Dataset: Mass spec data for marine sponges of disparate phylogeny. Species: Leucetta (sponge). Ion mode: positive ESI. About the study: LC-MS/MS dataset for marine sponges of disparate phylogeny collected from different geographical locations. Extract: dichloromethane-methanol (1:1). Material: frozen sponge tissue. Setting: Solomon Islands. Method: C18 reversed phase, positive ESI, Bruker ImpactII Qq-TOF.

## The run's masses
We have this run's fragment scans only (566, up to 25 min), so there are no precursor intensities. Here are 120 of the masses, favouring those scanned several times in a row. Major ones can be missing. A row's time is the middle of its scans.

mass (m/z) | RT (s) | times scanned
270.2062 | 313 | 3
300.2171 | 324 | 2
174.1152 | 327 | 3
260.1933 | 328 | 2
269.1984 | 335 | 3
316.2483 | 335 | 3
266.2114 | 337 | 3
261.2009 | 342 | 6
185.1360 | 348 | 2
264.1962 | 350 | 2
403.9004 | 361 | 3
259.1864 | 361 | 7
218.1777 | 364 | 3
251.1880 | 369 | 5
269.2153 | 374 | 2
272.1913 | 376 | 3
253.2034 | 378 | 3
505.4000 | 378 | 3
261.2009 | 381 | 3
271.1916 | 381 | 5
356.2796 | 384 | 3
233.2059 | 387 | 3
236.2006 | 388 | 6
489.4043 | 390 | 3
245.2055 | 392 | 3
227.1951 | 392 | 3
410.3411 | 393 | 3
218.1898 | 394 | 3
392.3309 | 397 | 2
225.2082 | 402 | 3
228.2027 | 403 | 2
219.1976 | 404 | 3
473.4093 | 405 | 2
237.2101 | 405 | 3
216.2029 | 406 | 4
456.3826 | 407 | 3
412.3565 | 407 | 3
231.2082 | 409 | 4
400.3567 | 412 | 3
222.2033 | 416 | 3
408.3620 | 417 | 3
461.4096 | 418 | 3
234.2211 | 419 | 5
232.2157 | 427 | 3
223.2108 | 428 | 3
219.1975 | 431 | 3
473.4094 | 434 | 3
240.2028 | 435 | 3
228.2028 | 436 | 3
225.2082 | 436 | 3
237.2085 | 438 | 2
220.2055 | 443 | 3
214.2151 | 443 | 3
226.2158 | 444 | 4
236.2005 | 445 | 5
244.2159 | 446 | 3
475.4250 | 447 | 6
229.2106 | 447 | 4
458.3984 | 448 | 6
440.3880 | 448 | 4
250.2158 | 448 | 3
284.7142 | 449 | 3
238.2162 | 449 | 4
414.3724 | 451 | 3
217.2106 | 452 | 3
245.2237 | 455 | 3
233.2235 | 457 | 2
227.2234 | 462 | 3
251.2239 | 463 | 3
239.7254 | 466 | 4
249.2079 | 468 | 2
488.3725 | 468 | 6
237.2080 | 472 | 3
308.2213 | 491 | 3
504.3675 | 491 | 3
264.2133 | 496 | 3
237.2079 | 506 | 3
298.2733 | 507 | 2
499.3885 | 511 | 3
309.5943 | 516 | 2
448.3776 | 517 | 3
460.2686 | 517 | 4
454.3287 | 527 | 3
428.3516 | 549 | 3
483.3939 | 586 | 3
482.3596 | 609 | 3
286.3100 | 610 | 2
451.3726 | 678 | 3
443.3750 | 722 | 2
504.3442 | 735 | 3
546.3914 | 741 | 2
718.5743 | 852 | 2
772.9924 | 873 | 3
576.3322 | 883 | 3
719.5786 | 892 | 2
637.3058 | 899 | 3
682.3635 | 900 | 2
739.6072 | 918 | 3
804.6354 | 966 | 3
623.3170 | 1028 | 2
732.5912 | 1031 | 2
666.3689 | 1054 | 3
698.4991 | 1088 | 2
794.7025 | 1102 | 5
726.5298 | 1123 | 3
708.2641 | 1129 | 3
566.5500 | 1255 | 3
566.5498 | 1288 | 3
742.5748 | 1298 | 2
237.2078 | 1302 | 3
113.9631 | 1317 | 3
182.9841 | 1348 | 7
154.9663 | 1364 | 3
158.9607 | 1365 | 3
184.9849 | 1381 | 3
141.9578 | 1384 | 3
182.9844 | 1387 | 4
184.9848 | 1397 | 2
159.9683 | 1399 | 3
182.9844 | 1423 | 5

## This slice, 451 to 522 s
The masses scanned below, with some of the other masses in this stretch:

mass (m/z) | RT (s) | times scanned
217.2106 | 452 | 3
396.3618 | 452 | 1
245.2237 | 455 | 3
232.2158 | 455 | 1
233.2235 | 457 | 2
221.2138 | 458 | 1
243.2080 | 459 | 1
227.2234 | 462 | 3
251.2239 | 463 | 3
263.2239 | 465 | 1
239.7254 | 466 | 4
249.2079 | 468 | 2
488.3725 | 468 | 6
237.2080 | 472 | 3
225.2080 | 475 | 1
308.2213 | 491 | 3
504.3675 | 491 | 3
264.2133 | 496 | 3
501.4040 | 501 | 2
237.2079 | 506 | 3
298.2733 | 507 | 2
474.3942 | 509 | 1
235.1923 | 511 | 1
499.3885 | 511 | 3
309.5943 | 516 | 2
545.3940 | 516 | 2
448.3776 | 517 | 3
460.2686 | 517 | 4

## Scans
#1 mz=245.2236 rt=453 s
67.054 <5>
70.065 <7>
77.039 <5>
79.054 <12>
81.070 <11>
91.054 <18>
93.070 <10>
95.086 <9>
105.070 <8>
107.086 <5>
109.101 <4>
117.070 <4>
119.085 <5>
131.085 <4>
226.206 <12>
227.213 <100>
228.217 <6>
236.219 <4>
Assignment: Neutral losses: H2O to 227.213. Low-mass fragments fit 95.086 C7H11+, 81.070 C6H9+, 70.065 C4H8N+. Formula: undetermined. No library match.

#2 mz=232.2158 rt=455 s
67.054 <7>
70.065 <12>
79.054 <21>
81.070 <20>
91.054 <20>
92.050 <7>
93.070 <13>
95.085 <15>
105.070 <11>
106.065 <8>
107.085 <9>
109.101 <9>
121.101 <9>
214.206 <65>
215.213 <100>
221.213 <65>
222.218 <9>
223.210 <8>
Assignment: Neutral losses: H2O to 214.206. Formula: undetermined. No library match.

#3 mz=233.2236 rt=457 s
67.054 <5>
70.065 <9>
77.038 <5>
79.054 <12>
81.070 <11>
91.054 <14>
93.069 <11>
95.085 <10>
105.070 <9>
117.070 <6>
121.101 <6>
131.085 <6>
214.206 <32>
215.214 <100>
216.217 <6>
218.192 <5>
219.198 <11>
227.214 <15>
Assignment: Neutral losses: H2O to 215.214. Formula: undetermined. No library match.

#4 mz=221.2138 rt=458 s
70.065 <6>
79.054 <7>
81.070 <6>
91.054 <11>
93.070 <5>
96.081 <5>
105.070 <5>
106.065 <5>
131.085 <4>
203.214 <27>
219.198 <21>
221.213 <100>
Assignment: Formula: undetermined. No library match.

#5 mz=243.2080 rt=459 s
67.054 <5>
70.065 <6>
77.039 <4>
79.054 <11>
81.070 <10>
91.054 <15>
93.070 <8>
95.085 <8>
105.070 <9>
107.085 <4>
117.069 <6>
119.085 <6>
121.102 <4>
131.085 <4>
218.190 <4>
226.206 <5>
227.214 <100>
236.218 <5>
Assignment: Low-mass fragments fit 95.085 C7H11+, 93.070 C7H9+, 81.070 C6H9+, 79.054 C6H7+, 70.065 C4H8N+. Formula: undetermined. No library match.

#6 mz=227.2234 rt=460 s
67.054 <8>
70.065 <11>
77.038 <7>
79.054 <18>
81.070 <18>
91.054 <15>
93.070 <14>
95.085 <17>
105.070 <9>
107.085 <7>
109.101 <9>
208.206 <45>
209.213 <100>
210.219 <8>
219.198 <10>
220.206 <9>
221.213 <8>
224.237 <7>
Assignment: Neutral losses: H2O to 209.213. Low-mass fragments fit 70.065 C4H8N+. Formula: undetermined. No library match.

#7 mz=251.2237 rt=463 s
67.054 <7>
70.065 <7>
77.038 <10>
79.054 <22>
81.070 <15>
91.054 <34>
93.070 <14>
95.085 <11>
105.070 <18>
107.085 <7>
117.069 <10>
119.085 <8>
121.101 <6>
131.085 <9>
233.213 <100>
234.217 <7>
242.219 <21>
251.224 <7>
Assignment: Neutral losses: H2O to 233.213. Low-mass fragments fit 70.065 C4H8N+. Formula: undetermined. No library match.

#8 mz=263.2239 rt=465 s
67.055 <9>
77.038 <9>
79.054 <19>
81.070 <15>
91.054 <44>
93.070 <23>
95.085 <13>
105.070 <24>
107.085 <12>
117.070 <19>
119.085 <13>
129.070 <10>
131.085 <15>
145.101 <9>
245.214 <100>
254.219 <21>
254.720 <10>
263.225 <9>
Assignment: Neutral losses: H2O to 245.214. Formula: undetermined. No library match.

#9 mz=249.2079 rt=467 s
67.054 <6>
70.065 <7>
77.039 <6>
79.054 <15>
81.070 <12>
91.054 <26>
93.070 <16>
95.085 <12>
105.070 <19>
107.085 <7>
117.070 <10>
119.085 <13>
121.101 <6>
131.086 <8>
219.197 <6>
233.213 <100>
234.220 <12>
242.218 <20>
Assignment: Low-mass fragments fit 70.065 C4H8N+. Formula: undetermined. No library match.

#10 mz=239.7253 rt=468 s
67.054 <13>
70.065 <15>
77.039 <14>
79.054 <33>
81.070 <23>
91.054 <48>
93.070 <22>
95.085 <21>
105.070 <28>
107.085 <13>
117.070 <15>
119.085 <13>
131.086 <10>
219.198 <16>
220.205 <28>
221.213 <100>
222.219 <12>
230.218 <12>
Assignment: Formula: undetermined. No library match.

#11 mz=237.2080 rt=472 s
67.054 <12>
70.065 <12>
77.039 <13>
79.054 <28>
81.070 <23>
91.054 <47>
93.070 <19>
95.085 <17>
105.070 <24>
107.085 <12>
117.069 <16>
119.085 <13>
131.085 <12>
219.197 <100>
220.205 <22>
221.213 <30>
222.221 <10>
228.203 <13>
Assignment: Neutral losses: H2O to 219.197. Low-mass fragments fit 70.065 C4H8N+. Formula: undetermined. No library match.

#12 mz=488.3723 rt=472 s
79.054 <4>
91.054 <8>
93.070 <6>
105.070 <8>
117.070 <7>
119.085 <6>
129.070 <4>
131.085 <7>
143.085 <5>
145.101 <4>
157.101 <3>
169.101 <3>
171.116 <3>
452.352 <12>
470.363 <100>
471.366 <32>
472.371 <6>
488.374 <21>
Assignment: Likely formula C30H49NO4 ([M+H]+, ion C30H50NO4+). (p = 0.86).
Fragment ions:
488.374 = precursor
470.363 = C30H48NO3+ (H2O lost)
452.352 = C30H46NO2+ (2 H2O lost)
145.101 = C11H13+
143.085 = C11H11+
131.085 = C10H11+
129.070 = C10H9+
119.085 = C9H11+
117.070 = C9H9+
105.070 = C8H9+
93.070 = C7H9+
91.054 = C7H7+

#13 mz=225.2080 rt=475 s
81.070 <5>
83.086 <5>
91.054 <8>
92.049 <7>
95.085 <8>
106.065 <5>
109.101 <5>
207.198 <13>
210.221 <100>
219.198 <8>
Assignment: Neutral losses: H2O to 207.198. Formula: undetermined. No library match.

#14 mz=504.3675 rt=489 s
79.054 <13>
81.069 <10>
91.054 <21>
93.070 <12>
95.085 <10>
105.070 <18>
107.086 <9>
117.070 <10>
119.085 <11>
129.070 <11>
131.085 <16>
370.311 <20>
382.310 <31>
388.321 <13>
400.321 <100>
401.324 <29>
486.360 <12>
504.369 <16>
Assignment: Composition C30H50NO5+; not identified further. (p = 0.99).
Fragment ions:
504.369 = precursor
486.360 = C30H48NO4+ (H2O lost)
400.321 = C26H42NO2+
388.321 = C25H42NO2+
382.310 = C26H40NO+
370.311 = C25H40NO+
131.085 = C10H11+
129.070 = C10H9+
119.085 = C9H11+
117.070 = C9H9+
107.086 = C8H11+
105.070 = C8H9+
95.085 = C7H11+
93.070 = C7H9+
91.054 = C7H7+
81.069 = C6H9+
79.054 = C6H7+

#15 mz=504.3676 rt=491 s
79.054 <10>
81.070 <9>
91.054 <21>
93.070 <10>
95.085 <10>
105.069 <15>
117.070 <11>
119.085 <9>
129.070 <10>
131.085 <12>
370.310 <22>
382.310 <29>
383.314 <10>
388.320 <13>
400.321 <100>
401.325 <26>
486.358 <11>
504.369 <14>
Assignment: Composition C30H50NO5+; not identified further. (p = 0.99).
Fragment ions:
504.369 = precursor
486.358 = C30H48NO4+ (H2O lost)
400.321 = C26H42NO2+
388.320 = C25H42NO2+
382.310 = C26H40NO+
370.310 = C25H40NO+
131.085 = C10H11+
129.070 = C10H9+
119.085 = C9H11+
117.070 = C9H9+
105.069 = C8H9+
95.085 = C7H11+
93.070 = C7H9+
91.054 = C7H7+
81.070 = C6H9+
79.054 = C6H7+

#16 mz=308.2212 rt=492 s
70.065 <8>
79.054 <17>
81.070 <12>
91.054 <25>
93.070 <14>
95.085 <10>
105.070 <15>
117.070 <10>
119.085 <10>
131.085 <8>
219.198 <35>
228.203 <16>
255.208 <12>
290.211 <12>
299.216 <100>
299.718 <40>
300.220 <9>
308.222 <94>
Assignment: Likely formula C18H29NO3 ([M+H]+, ion C18H30NO3+).

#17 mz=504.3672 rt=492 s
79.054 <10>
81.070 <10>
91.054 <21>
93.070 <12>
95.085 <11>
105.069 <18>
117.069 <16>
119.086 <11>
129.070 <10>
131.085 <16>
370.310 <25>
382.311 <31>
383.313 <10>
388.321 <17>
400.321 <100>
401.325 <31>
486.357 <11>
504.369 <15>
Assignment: Composition C30H50NO5+; not identified further. (p = 0.99).
Fragment ions:
504.369 = precursor
486.357 = C30H48NO4+ (H2O lost)
400.321 = C26H42NO2+
388.321 = C25H42NO2+
382.311 = C26H40NO+
370.310 = C25H40NO+
131.085 = C10H11+
129.070 = C10H9+
119.086 = C9H11+
117.069 = C9H9+
105.069 = C8H9+
95.085 = C7H11+
93.070 = C7H9+
91.054 = C7H7+
81.070 = C6H9+
79.054 = C6H7+

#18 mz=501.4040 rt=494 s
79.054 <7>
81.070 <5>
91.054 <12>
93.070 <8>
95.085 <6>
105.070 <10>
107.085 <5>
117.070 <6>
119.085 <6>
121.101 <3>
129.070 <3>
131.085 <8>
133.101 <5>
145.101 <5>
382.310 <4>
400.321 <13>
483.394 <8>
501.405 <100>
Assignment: Ion formula probably C31H53N2O3+. (p = 0.69).
Fragment ions:
501.405 = precursor
483.394 = C31H51N2O2+ (H2O lost)
400.321 = C26H42NO2+
382.310 = C26H40NO+
145.101 = C11H13+
133.101 = C10H13+
131.085 = C10H11+
129.070 = C10H9+
121.101 = C9H13+
119.085 = C9H11+
117.070 = C9H9+
107.085 = C8H11+
105.070 = C8H9+
95.085 = C7H11+
93.070 = C7H9+
91.054 = C7H7+
81.070 = C6H9+
79.054 = C6H7+

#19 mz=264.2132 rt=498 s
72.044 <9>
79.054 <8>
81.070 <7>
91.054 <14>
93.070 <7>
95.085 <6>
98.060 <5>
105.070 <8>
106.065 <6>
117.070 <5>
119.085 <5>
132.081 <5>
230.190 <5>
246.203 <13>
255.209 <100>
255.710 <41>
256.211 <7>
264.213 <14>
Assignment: Neutral losses: H2O to 246.203. Formula: undetermined. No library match.

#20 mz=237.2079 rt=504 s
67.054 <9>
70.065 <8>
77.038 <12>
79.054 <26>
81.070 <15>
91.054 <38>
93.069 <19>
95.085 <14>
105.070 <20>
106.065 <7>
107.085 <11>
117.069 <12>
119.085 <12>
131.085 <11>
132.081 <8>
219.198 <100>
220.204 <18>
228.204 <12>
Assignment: Neutral losses: H2O to 219.198. Low-mass fragments fit 106.065 C7H8N+, 70.065 C4H8N+. Formula: undetermined. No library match.

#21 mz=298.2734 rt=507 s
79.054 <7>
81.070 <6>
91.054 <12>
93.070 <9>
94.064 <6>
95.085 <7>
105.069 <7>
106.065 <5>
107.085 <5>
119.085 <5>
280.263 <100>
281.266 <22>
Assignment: A weak lead: SPB 18:2;O2, C18H35NO2, [M+H]+. (p = 0.61).
Fragment ions:
280.263 = C18H34NO+ (H2O lost)
119.085 = C9H11+
107.085 = C8H11+
106.065 = C7H8N+
105.069 = C8H9+
95.085 = C7H11+
94.064 = C6H8N+
93.070 = C7H9+
91.054 = C7H7+
81.070 = C6H9+
79.054 = C6H7+

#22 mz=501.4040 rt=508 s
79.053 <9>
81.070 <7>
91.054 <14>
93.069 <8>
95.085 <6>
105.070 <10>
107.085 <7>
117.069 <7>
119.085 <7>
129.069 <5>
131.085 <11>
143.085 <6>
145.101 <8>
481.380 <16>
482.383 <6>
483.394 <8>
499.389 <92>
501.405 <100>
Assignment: Formula C31H52N2O3 ([M+H]+), rings plus double bonds: 7. No structure assigned.
Fragment ions:
501.405 = precursor
483.394 = C31H51N2O2+ (H2O lost)
145.101 = C11H13+
143.085 = C11H11+
131.085 = C10H11+
129.069 = C10H9+
119.085 = C9H11+
117.069 = C9H9+
107.085 = C8H11+
105.070 = C8H9+
95.085 = C7H11+
93.069 = C7H9+
91.054 = C7H7+
81.070 = C6H9+
79.053 = C6H7+

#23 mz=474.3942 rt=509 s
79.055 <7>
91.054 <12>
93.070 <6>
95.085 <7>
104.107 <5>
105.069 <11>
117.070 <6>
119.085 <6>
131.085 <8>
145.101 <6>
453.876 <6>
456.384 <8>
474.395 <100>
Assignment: Likely formula C30H51NO3 ([M+H]+, ion C30H52NO3+). (p = 0.77).
Fragment ions:
474.395 = precursor
456.384 = C30H50NO2+ (H2O lost)
145.101 = C11H13+
131.085 = C10H11+
119.085 = C9H11+
117.070 = C9H9+
105.069 = C8H9+
104.107 = C5H14NO+
95.085 = C7H11+
93.070 = C7H9+
91.054 = C7H7+
79.055 = C6H7+

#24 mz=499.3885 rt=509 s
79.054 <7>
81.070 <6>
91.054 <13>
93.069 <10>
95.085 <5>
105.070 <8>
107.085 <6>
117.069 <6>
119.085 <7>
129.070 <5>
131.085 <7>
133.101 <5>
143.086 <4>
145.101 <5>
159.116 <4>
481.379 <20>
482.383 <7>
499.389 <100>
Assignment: Likely formula C31H50N2O3 ([M+H]+, ion C31H51N2O3+). (p = 0.76).
Fragment ions:
499.389 = precursor
481.379 = C31H49N2O2+ (H2O lost)
159.116 = C12H15+
145.101 = C11H13+
143.086 = C11H11+
133.101 = C10H13+
131.085 = C10H11+
129.070 = C10H9+
119.085 = C9H11+
117.069 = C9H9+
107.085 = C8H11+
105.070 = C8H9+
95.085 = C7H11+
93.069 = C7H9+
91.054 = C7H7+
81.070 = C6H9+
79.054 = C6H7+

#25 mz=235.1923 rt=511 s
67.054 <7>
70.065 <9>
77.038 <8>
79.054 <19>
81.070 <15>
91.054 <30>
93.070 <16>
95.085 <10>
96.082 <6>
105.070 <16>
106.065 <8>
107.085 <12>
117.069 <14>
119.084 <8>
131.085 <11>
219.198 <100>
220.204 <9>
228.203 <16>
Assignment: Low-mass fragments fit 106.065 C7H8N+, 96.082 C6H10N+, 70.065 C4H8N+. Formula: undetermined. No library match.

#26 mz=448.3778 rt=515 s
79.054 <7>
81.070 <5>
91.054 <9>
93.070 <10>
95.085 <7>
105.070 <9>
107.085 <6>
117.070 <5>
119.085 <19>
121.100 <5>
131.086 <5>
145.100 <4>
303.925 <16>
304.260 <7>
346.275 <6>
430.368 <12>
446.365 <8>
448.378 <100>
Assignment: Likely formula C28H49NO3 ([M+H]+, ion C28H50NO3+). (p = 0.73).
Fragment ions:
448.378 = precursor
430.368 = C28H48NO2+ (H2O lost)
346.275 = C22H36NO2+
145.100 = C11H13+
131.086 = C10H11+
121.100 = C9H13+
119.085 = C9H11+
117.070 = C9H9+
107.085 = C8H11+
105.070 = C8H9+
95.085 = C7H11+
93.070 = C7H9+
91.054 = C7H7+
81.070 = C6H9+
79.054 = C6H7+

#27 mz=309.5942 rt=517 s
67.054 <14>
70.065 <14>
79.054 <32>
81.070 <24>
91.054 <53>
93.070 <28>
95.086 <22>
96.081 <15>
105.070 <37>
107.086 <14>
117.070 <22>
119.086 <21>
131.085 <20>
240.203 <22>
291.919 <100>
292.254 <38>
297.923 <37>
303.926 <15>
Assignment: Low-mass fragments fit 107.086 C8H11+, 105.070 C8H9+, 96.081 C6H10N+, 95.086 C7H11+, 93.070 C7H9+, 91.054 C7H7+, 81.070 C6H9+, 79.054 C6H7+, 70.065 C4H8N+, 67.054 C5H7+. Commonly read as 91.054 (benzyl or tropylium), though other structures fit. Formula: undetermined. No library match.

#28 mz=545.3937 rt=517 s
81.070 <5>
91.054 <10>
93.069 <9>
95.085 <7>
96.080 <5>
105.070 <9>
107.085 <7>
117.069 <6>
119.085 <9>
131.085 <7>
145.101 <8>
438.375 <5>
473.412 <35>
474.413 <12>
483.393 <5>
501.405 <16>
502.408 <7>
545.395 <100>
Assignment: Neutral losses: CO2 to 501.405. Low-mass fragments fit 145.101 C11H13+, 131.085 C10H11+, 119.085 C9H11+, 117.069 C9H9+, 107.085 C8H11+, 105.070 C8H9+, 96.080 C6H10N+, 93.069 C7H9+, 91.054 C7H7+, 81.070 C6H9+. Commonly read as 91.054 (benzyl or tropylium), though other structures fit. Formula: undetermined. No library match.

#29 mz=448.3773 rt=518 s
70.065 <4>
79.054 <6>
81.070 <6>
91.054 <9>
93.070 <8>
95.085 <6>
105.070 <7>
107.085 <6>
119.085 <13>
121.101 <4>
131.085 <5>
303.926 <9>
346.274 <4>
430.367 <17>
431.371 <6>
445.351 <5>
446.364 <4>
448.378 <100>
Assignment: Likely formula C28H49NO3 ([M+H]+, ion C28H50NO3+). (p = 0.73).
Fragment ions:
448.378 = precursor
430.367 = C28H48NO2+ (H2O lost)
346.274 = C22H36NO2+
131.085 = C10H11+
121.101 = C9H13+
119.085 = C9H11+
107.085 = C8H11+
105.070 = C8H9+
95.085 = C7H11+
93.070 = C7H9+
91.054 = C7H7+
81.070 = C6H9+
79.054 = C6H7+
70.065 = C4H8N+

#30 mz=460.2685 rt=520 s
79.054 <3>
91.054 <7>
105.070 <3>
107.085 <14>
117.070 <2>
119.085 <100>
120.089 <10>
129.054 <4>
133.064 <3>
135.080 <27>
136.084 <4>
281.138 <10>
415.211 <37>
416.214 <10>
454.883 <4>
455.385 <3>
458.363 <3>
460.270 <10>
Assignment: Neutral losses: C2H7N to 415.211. Low-mass fragments fit 119.085 C9H11+, 107.085 C8H11+, 91.054 C7H7+. Formula: undetermined. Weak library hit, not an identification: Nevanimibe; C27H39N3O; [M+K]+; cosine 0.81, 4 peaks.

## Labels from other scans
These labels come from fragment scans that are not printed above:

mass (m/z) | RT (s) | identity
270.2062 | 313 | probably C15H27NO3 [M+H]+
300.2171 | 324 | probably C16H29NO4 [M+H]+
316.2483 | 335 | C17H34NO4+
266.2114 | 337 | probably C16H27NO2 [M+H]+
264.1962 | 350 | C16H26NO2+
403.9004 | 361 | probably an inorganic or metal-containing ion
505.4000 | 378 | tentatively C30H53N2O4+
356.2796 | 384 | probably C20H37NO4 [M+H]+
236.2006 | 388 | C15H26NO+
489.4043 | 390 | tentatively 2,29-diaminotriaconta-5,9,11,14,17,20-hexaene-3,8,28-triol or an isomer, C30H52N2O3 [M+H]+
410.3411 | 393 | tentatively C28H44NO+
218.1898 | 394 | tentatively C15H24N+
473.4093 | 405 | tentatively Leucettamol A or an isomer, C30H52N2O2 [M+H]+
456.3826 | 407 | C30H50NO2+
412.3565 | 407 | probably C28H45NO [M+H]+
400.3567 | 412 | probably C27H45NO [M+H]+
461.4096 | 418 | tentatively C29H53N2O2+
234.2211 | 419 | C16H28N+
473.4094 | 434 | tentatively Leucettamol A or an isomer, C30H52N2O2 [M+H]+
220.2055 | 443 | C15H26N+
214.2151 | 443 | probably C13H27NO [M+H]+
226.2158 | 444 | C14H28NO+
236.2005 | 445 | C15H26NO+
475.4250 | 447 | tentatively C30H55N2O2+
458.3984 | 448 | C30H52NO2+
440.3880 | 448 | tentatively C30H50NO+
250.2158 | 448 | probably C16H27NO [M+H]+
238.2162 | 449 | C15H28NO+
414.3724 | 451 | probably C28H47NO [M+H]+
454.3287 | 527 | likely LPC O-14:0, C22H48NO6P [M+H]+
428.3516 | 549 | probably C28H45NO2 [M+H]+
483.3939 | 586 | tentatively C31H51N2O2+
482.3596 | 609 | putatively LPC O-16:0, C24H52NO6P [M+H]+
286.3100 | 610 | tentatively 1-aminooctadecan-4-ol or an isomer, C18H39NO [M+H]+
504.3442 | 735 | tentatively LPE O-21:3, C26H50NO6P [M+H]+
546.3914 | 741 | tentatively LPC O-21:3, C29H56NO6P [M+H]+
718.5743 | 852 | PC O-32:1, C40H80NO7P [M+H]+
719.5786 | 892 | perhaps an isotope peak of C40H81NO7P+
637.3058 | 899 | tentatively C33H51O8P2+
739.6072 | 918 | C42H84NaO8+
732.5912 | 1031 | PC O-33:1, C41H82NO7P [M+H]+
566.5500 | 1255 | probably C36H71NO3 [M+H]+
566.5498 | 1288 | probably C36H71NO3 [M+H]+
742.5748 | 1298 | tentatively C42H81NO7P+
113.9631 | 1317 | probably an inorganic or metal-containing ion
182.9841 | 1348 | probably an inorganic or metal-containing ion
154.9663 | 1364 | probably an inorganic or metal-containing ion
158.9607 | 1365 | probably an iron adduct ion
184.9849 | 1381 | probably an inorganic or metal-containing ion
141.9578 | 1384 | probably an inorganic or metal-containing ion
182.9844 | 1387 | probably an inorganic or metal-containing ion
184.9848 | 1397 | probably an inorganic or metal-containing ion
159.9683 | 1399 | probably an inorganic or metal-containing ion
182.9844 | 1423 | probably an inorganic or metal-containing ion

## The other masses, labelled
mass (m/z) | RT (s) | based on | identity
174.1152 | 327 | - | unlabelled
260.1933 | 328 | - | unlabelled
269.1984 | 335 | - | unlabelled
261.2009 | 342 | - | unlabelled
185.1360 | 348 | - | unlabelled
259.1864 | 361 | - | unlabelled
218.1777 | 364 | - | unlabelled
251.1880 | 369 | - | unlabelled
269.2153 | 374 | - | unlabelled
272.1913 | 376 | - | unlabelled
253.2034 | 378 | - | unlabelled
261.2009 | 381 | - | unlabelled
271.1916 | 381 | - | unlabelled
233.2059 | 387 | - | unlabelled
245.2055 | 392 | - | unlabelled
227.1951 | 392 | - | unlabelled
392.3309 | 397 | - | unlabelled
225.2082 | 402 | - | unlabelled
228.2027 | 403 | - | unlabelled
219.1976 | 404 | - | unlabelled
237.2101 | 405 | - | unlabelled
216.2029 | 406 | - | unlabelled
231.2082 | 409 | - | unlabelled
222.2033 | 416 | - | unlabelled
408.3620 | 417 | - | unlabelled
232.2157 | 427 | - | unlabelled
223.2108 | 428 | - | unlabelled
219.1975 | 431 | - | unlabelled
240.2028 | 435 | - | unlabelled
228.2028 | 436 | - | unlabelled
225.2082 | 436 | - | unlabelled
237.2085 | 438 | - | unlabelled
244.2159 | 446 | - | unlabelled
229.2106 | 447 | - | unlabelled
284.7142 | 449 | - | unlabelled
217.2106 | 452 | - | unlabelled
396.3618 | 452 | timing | probably [M+H-H2O]+ of the molecule that gives 414.3724 (C28H47NO)
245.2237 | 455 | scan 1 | unlabelled
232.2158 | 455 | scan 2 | unlabelled
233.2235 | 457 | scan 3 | unlabelled
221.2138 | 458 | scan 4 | unlabelled
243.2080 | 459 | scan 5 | unlabelled
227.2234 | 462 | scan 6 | unlabelled
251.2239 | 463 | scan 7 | unlabelled
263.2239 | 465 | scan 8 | unlabelled
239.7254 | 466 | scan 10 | unlabelled
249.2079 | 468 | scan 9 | unlabelled
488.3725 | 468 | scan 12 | probably C30H49NO4 [M+H]+
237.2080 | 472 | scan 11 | unlabelled
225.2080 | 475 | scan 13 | unlabelled
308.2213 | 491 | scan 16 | probably C18H29NO3 [M+H]+
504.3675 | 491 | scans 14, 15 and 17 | C30H50NO5+
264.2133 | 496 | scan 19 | unlabelled
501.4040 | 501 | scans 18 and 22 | probably C31H52N2O3 [M+H]+
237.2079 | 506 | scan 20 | unlabelled
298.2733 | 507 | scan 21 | tentatively SPB 18:2;O2, C18H35NO2 [M+H]+
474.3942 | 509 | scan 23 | probably C30H51NO3 [M+H]+
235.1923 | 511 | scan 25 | unlabelled
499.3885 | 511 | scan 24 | probably C31H50N2O3 [M+H]+
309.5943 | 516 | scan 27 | unlabelled
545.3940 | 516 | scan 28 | unlabelled
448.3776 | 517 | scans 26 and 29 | probably C28H49NO3 [M+H]+
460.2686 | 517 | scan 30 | unlabelled
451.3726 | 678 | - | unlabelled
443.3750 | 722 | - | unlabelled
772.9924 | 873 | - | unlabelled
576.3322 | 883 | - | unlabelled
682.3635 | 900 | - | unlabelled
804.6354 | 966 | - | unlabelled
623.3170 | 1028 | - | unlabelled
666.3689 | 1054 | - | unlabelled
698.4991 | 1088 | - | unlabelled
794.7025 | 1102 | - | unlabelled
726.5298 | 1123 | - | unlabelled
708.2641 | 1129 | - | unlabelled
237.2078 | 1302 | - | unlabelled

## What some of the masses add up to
- At 451 s, 2 masses probably come from one molecule, C28H47NO: 414.3724 [M+H]+ and 396.3618 [M+H-H2O]+.